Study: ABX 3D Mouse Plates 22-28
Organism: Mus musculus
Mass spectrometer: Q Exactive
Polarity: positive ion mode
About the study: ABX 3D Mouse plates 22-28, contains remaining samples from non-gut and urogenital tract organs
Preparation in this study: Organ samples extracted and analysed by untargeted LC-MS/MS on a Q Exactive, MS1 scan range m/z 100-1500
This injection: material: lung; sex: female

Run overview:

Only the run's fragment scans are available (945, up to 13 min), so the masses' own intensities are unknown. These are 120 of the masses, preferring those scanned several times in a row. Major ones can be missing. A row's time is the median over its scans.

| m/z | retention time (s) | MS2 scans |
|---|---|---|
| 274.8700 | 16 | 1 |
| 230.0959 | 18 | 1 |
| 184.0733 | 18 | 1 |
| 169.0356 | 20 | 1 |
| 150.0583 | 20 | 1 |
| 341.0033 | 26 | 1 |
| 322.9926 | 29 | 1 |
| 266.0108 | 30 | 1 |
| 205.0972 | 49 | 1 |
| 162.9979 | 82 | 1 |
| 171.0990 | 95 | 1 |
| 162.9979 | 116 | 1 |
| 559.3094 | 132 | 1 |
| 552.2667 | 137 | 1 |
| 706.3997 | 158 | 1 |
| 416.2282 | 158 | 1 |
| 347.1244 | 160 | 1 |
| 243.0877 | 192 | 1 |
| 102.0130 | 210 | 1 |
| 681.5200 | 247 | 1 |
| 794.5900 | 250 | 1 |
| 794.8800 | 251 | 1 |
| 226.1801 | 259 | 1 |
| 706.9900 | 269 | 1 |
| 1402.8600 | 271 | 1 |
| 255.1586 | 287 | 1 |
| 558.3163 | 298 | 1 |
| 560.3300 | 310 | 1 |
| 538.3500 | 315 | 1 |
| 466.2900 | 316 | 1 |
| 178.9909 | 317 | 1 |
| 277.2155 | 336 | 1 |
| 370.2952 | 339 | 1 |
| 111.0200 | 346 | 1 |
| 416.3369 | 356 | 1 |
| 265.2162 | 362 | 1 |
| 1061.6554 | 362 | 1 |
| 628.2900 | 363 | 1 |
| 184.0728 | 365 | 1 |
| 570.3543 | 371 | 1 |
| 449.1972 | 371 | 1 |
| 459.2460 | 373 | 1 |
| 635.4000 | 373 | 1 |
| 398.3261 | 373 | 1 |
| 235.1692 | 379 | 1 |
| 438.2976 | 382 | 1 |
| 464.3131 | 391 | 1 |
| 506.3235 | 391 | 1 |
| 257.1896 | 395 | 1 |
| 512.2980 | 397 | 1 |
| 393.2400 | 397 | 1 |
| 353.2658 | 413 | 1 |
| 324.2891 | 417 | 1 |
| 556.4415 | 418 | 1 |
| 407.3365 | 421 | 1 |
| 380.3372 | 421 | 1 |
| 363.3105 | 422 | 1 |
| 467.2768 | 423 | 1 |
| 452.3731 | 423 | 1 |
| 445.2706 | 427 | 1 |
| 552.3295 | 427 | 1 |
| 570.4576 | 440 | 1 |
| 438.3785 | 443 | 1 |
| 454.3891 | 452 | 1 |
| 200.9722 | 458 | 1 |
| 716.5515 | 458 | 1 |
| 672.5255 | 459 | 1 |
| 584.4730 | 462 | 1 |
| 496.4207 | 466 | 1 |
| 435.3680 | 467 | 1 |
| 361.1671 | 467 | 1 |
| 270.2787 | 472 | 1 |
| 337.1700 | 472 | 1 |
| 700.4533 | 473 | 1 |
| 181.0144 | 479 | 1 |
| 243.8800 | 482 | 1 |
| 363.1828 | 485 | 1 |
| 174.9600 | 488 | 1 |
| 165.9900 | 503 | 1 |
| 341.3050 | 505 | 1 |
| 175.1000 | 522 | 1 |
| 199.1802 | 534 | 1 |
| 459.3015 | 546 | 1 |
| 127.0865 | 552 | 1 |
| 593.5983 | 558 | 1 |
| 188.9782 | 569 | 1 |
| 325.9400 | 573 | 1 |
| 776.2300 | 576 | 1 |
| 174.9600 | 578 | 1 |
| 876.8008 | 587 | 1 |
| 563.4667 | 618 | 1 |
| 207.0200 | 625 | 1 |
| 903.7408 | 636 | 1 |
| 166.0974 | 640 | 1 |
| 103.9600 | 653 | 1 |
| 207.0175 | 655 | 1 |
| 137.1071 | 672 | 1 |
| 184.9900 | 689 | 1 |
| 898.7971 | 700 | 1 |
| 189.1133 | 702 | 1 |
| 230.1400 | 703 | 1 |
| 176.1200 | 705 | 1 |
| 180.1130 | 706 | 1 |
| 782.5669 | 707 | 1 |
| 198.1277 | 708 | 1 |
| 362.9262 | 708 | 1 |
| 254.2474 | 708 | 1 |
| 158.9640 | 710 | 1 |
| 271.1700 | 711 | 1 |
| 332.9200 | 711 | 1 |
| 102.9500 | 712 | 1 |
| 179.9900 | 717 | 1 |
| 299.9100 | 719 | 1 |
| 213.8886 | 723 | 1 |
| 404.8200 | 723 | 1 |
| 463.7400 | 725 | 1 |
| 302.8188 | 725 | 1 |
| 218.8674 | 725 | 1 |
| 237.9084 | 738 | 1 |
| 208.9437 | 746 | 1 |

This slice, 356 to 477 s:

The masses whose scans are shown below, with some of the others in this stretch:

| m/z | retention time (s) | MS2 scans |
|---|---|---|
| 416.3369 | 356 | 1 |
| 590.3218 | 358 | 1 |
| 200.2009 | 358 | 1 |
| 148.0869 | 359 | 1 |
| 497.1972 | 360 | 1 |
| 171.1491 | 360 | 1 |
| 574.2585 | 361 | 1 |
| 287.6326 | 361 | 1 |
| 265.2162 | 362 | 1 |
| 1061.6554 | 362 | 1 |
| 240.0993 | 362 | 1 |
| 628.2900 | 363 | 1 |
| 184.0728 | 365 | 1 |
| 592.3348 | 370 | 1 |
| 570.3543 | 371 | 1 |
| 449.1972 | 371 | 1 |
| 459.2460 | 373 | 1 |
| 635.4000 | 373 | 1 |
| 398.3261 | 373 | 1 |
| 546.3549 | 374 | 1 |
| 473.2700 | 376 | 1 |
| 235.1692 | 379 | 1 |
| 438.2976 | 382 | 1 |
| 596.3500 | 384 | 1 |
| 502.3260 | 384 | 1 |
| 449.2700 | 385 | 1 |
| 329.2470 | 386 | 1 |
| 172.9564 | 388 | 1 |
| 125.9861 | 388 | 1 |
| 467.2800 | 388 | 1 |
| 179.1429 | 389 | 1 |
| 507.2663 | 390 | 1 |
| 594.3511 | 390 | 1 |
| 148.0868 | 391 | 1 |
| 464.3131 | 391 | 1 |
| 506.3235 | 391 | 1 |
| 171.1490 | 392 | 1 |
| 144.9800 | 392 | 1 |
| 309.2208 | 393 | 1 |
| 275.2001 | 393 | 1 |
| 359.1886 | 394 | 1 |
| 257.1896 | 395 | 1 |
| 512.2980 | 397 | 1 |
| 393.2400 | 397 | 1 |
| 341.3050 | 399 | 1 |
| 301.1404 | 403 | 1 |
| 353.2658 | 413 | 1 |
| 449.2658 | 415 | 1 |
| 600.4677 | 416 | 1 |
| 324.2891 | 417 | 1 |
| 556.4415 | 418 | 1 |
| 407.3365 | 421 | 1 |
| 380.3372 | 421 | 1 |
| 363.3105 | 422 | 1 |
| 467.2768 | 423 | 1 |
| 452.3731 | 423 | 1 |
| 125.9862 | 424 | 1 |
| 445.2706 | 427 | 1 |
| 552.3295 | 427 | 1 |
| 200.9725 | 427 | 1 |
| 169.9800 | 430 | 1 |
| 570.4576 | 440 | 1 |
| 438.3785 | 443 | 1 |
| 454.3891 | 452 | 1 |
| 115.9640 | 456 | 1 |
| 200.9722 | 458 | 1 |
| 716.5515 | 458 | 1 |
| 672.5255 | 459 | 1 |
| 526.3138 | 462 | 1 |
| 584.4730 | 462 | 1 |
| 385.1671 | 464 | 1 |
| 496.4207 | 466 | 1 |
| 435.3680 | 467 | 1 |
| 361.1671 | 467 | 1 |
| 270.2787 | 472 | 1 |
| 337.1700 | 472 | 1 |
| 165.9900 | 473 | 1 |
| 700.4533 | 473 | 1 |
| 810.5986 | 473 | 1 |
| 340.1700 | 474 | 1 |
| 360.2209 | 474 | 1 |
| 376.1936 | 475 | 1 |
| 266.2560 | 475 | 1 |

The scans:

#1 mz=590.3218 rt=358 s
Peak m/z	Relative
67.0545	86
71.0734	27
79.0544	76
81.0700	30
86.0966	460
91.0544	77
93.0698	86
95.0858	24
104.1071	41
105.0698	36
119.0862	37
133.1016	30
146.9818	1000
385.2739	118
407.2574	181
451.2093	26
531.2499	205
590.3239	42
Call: A weak lead: LPC 22:6, C30H50NO7P, [M+Na]+.
Peak assignments:
  m/z 590.3239 C30H50NNaO7P+ (precursor)
  m/z 531.2499 C27H41NaO7P+
  m/z 385.2739 C25H37O3+
  m/z 146.9818 C2H5NaO4P+
  m/z 104.1071 C5H14NO+
  m/z 93.0698 C7H9+
  m/z 91.0544 C7H7+
  m/z 86.0966 C5H12N+
  m/z 79.0544 C6H7+
  m/z 67.0545 C5H7+

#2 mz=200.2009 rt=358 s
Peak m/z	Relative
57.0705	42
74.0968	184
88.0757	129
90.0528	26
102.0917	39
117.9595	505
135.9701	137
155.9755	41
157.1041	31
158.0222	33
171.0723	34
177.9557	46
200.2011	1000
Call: C12H26NO+; most likely C12H25NO as [M+H]+. No structure assigned.

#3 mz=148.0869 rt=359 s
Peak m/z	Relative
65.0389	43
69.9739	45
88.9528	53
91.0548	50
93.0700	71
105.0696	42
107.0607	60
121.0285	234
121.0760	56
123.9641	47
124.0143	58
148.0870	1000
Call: C8H10N3+; most likely C8H9N3 as [M+H]+. No structure assigned.

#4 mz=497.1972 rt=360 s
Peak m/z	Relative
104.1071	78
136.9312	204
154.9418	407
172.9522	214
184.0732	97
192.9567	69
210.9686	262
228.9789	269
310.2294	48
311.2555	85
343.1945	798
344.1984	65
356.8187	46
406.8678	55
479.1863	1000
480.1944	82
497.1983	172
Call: Precursor loses H2O to 479.1863. Small ions: 104.1071 C5H14NO+. No formula scored well. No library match.

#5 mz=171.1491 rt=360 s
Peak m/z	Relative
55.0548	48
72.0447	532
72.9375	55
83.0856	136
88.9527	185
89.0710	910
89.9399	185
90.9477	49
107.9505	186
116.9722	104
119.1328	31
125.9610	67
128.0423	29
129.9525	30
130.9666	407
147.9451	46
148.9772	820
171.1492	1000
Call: [M+H]+ of C9H18N2O; best candidate, uncertain: 3-Cyclohexyl-1,1-dimethylurea, CN(C)C(=O)NC1CCCCC1.

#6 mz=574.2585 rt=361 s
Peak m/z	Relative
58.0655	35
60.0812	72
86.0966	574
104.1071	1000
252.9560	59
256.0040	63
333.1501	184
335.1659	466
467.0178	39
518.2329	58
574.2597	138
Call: Small ions: 104.1071 C5H14NO+, 86.0966 C5H12N+, 60.0812 C3H10N+. Commonly read as 104.1071 (choline), 86.0966 (leucine or isoleucine immonium), though other structures fit. No formula scored well. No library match.

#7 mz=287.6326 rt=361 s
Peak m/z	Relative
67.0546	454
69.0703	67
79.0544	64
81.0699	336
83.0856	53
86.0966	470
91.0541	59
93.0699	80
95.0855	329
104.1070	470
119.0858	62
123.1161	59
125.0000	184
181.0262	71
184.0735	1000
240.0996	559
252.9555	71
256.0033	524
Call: Small ions: 86.0966 C5H12N+, 83.0856 C6H11+, 81.0699 C6H9+, 79.0544 C6H7+, 69.0703 C5H9+, 67.0546 C5H7+. No formula scored well. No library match.

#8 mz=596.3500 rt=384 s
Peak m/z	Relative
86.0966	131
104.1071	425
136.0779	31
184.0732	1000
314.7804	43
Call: Ranked ion formulas (unconfirmed): C35H51NO5P+ 0.77. Top candidate: [M+H]+ of C35H50NO5P. Under C35H51NO5P+: assigned product ions: 184.0732 C5H15NO4P+, 104.1071 C5H14NO+, 86.0966 C5H12N+. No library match.

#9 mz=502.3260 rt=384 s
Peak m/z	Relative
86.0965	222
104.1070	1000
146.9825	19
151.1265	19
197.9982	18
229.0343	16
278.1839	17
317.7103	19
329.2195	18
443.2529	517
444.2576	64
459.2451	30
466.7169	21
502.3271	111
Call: C24H50NNaO6P+; most likely C24H50NO6P as [M+Na]+. No structure assigned.
Peak assignments:
  m/z 502.3271 C24H50NNaO6P+ (precursor)
  m/z 443.2529 C21H41NaO6P+
  m/z 104.1070 C5H14NO+
  m/z 86.0965 C5H12N+

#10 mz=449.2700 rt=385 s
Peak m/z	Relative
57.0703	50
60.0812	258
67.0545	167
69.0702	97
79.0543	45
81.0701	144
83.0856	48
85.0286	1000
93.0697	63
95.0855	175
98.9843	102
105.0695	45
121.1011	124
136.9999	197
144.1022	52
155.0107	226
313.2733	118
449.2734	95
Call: Ion formula probably C23H39NNaO6+. What was isolated is the M+1 isotope of that ion.

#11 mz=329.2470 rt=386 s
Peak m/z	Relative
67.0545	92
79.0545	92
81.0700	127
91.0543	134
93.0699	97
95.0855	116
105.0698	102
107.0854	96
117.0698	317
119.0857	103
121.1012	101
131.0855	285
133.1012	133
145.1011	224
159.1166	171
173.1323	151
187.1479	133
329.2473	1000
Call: Probably FA 22:5;O, C22H34O3, as [M+H-H2O]+.
Peak assignments:
  m/z 329.2473 C22H33O2+ (precursor)
  m/z 187.1479 C14H19+
  m/z 173.1323 C13H17+
  m/z 159.1166 C12H15+
  m/z 145.1011 C11H13+
  m/z 133.1012 C10H13+
  m/z 131.0855 C10H11+
  m/z 121.1012 C9H13+
  m/z 119.0857 C9H11+
  m/z 117.0698 C9H9+
  m/z 107.0854 C8H11+
  m/z 105.0698 C8H9+
  m/z 95.0855 C7H11+
  m/z 93.0699 C7H9+
  m/z 91.0543 C7H7+
  m/z 81.0700 C6H9+
  m/z 79.0545 C6H7+
  m/z 67.0545 C5H7+

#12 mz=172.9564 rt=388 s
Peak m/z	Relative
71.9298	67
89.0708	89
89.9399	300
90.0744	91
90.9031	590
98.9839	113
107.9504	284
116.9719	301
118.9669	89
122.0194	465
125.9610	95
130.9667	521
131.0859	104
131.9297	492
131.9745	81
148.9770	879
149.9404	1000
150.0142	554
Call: Reads as inorganic or metal-containing ion.

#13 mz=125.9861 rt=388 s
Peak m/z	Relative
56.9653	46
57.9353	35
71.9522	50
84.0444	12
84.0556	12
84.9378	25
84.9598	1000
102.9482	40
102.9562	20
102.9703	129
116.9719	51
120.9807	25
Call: Reads as inorganic or metal-containing ion.

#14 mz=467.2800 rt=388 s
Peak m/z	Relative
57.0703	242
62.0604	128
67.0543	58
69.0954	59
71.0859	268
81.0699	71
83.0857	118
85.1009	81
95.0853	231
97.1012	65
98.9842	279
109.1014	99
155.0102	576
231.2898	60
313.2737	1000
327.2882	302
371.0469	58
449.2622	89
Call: Small ions: 109.1014 C8H13+, 97.1012 C7H13+, 95.0853 C7H11+, 85.1009 C6H13+, 83.0857 C6H11+, 81.0699 C6H9+, 71.0859 C5H11+, 67.0543 C5H7+, 62.0604 C2H8NO+, 57.0703 C4H9+. No formula scored well. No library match.

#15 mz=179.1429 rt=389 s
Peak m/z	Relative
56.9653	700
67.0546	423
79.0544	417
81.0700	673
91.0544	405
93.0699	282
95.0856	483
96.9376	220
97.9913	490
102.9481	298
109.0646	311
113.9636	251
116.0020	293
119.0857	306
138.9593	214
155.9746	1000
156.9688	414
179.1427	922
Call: Composition C12H19O+; not identified further.

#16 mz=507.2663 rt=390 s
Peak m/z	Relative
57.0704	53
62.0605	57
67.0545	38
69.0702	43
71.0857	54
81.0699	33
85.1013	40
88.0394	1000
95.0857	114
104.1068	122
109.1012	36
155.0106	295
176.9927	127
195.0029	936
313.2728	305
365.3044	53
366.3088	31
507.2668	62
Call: Ion formula probably C22H45NaO9P+.
Peak assignments:
  m/z 507.2668 C22H45NaO9P+ (precursor)
  m/z 313.2728 C19H37O3+
  m/z 195.0029 C3H9NaO6P+
  m/z 176.9927 C3H7NaO5P+
  m/z 95.0857 C7H11+
  m/z 85.1013 C6H13+
  m/z 71.0857 C5H11+
  m/z 69.0702 C5H9+
  m/z 57.0704 C4H9+

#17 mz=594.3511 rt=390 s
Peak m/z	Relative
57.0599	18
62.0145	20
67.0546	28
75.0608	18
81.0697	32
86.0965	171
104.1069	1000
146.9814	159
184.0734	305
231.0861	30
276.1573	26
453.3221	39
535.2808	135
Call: A weak lead: LPC 22:4, C30H54NO7P, [M+Na]+. A better scan would help confirm this.
Peak assignments:
  m/z 535.2808 C27H45NaO7P+
  m/z 146.9814 C2H5NaO4P+
  m/z 104.1069 C5H14NO+
  m/z 86.0965 C5H12N+

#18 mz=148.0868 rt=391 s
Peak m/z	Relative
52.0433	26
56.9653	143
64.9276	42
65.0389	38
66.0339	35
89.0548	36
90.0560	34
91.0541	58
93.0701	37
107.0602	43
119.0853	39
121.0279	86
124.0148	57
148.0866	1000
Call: Composition C8H10N3+; not identified further. A better scan would help confirm this.

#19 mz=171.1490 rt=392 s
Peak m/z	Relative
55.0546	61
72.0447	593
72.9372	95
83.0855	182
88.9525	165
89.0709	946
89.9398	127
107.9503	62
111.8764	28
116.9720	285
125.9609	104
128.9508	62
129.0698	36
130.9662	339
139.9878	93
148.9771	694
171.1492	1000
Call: [M+H]+ of C9H18N2O; best candidate, uncertain: 3-Cyclohexyl-1,1-dimethylurea, CN(C)C(=O)NC1CCCCC1.

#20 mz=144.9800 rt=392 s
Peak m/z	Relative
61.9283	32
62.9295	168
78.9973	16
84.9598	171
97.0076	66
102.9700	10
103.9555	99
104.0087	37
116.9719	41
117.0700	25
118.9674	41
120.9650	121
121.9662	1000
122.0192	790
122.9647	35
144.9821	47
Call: Reads as inorganic or metal-containing ion.

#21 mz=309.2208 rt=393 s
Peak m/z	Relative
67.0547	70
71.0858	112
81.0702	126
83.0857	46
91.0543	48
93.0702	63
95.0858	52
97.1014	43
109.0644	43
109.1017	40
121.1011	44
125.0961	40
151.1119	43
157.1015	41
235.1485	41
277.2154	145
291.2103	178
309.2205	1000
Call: Ion formula probably C22H29O+. A better scan would help confirm this.
Peak assignments:
  m/z 309.2205 C22H29O+ (precursor)
  m/z 291.2103 C22H27+
  m/z 235.1485 C18H19+
  m/z 157.1015 C12H13+
  m/z 151.1119 C10H15O+
  m/z 125.0961 C8H13O+
  m/z 121.1011 C9H13+
  m/z 109.1017 C8H13+
  m/z 109.0644 C7H9O+
  m/z 97.1014 C7H13+
  m/z 95.0858 C7H11+
  m/z 93.0702 C7H9+
  m/z 91.0543 C7H7+
  m/z 83.0857 C6H11+
  m/z 81.0702 C6H9+
  m/z 71.0858 C5H11+
  m/z 67.0547 C5H7+

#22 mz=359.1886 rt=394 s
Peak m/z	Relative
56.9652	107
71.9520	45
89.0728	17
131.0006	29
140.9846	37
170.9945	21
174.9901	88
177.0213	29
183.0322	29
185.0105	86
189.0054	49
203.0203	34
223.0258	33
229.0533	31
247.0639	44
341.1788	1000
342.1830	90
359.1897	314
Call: Reads as metal adduct ion.

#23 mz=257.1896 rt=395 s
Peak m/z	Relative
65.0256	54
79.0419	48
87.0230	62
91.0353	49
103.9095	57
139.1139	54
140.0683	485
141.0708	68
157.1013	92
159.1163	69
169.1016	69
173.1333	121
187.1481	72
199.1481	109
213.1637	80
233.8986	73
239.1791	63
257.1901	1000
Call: Composition C18H25O+; not identified further.

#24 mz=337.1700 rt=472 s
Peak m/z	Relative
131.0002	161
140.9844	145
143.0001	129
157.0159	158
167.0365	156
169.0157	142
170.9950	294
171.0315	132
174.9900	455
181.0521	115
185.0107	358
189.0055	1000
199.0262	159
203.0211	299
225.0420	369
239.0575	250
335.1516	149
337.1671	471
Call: Probably not a sample metabolite as such: nickel adduct ion, NiC15H35O2S+.

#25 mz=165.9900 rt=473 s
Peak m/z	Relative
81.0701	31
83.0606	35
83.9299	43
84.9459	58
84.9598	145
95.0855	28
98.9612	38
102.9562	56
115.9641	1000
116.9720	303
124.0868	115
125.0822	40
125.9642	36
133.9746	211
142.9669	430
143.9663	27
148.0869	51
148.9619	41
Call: Reads as inorganic or metal-containing ion.

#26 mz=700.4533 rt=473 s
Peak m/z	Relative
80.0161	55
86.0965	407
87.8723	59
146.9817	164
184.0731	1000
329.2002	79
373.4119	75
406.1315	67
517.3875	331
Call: Composition C35H68NNaO9P+; not identified further. A better scan would help confirm this.
Peak assignments:
  m/z 146.9817 C2H5NaO4P+
  m/z 86.0965 C5H12N+

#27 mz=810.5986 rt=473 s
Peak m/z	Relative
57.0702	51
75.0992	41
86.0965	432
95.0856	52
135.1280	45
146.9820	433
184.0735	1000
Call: C46H85NO8P+; most likely C46H84NO8P as [M+H]+. No structure assigned. A better scan would help confirm this.
Peak assignments:
  m/z 184.0735 C5H15NO4P+
  m/z 95.0856 C7H11+
  m/z 86.0965 C5H12N+
  m/z 57.0702 C4H9+

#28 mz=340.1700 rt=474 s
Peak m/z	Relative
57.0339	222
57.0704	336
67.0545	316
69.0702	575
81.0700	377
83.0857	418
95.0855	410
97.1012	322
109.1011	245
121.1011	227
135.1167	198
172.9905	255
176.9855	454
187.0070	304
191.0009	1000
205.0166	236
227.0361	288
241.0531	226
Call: Small ions: 135.1167 C10H15+, 121.1011 C9H13+, 109.1011 C8H13+, 97.1012 C7H13+, 95.0855 C7H11+, 83.0857 C6H11+, 81.0700 C6H9+, 69.0702 C5H9+, 67.0545 C5H7+, 57.0704 C4H9+, 57.0339 C3H5O+. No formula scored well. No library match.

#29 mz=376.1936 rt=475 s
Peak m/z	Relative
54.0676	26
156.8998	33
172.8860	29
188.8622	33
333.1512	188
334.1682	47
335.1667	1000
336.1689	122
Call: Ranked ion formulas (unconfirmed): C21H30NO3S+ 0.55. Top candidate: [M+H]+ of C21H29NO3S. Under C21H30NO3S+: assigned product ions: 335.1667 C19H27O3S+, 333.1512 C19H25O3S+. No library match.

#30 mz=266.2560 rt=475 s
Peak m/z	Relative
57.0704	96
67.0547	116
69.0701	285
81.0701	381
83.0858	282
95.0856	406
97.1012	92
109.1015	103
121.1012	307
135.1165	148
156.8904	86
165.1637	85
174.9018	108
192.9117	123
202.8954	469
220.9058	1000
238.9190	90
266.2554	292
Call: Composition C18H33O+; not identified further. What was isolated is the M+1 isotope of that ion.

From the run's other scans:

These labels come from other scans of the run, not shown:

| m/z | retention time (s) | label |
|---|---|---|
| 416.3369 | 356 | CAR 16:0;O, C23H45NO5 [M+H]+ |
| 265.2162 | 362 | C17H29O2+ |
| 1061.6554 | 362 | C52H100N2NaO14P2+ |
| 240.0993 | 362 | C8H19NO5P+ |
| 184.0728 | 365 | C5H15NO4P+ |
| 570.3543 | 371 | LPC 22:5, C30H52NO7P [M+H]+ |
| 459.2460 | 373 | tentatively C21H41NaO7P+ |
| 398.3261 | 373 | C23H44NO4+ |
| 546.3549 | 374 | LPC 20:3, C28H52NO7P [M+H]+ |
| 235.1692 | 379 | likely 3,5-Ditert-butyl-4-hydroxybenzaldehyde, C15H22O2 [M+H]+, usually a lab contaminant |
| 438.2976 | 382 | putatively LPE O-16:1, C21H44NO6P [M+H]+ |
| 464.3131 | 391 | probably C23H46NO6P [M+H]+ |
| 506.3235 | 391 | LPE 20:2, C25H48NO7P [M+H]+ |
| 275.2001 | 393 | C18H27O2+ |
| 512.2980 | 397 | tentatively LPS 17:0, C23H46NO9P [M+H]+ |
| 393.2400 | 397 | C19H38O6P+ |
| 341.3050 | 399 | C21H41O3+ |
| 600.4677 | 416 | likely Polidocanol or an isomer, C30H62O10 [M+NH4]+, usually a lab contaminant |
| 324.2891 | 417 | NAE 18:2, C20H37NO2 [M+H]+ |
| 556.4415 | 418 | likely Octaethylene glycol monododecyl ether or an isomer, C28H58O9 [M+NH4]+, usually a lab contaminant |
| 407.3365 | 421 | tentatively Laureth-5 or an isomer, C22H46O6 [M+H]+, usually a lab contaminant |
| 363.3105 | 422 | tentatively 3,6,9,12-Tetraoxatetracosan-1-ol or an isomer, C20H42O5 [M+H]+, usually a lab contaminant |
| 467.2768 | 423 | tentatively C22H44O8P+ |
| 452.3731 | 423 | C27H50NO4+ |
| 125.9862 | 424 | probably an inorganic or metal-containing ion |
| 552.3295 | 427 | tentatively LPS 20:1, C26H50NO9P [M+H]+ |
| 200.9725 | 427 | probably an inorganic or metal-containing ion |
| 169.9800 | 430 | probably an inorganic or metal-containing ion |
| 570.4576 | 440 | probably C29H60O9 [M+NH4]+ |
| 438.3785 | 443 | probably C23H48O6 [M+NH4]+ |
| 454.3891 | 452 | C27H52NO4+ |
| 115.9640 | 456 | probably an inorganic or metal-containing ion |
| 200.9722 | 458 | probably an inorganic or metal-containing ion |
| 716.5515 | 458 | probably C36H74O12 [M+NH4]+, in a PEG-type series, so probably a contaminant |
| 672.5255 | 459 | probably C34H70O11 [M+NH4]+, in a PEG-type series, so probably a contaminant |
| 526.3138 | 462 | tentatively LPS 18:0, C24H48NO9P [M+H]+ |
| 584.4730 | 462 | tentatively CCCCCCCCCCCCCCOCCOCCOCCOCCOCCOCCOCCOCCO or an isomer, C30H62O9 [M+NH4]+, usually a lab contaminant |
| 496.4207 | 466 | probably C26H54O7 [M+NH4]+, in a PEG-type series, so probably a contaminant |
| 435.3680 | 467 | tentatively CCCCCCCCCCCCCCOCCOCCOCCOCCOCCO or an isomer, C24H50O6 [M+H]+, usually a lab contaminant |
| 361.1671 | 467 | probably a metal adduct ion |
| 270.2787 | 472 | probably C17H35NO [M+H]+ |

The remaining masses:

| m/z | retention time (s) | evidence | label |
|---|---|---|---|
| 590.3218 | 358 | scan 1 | tentatively LPC 22:6, C30H50NO7P [M+Na]+ |
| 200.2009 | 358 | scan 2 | probably C12H25NO [M+H]+ |
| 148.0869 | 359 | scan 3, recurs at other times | probably C8H9N3 [M+H]+ (perhaps background, or a peak's tail) |
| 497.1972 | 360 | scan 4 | not assigned |
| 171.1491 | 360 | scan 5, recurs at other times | tentatively 3-Cyclohexyl-1,1-dimethylurea, C9H18N2O [M+H]+ (perhaps background, or a peak's tail) |
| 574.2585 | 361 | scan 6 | not assigned |
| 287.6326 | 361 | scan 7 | not assigned |
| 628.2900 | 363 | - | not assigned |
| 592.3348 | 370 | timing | probably [M+Na]+ of the molecule that gives 570.3543 (LPC 22:5) |
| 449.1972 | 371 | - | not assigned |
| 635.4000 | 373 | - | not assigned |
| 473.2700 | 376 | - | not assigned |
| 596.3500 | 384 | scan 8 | not assigned |
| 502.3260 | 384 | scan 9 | probably C24H50NO6P [M+Na]+ |
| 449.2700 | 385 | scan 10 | perhaps an isotope peak of C23H39NNaO6+ |
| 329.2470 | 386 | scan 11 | likely FA 22:5;O, C22H34O3 [M+H-H2O]+ |
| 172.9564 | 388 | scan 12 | probably an inorganic or metal-containing ion |
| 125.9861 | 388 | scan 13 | probably an inorganic or metal-containing ion |
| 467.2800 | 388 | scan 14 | not assigned |
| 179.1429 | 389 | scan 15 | probably C12H19O+ |
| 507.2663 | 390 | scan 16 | tentatively C22H45NaO9P+ |
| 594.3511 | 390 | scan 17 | tentatively LPC 22:4, C30H54NO7P [M+Na]+ |
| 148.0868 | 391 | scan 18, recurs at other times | probably C8H10N3+ (perhaps background, or a peak's tail) |
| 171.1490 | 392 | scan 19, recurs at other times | tentatively 3-Cyclohexyl-1,1-dimethylurea, C9H18N2O [M+H]+ (perhaps background, or a peak's tail) |
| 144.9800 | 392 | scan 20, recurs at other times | probably an inorganic or metal-containing ion (perhaps background, or a peak's tail) |
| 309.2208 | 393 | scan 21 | tentatively C22H29O+ |
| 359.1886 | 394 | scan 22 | probably a metal adduct ion |
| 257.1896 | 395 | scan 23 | probably C18H25O+ |
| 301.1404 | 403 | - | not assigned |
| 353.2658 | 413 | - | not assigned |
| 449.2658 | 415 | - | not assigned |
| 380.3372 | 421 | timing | probably [M+NH4]+ of the molecule that gives 363.3105 (tentatively 3,6,9,12-Tetraoxatetracosan-1-ol or an isomer), usually a lab contaminant |
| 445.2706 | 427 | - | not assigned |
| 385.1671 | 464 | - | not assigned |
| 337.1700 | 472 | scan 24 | probably a nickel adduct ion |
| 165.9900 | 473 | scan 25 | probably an inorganic or metal-containing ion |
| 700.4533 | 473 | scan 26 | probably C35H68NNaO9P+ |
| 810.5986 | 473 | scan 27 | probably C46H84NO8P [M+H]+ |
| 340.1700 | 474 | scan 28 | not assigned |
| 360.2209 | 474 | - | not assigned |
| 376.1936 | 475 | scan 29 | not assigned |
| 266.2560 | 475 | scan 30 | perhaps an isotope peak of C18H33O+ |

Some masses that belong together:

- At 371 s, 2 masses probably come from one molecule, LPC 22:5 (C30H52NO7P): 570.3543 [M+H]+ and 592.3348 [M+Na]+.
- At 422 s, 2 masses probably come from one molecule, tentatively 3,6,9,12-Tetraoxatetracosan-1-ol or an isomer (C20H42O5), usually a lab contaminant: 363.3105 [M+H]+ and 380.3372 [M+NH4]+.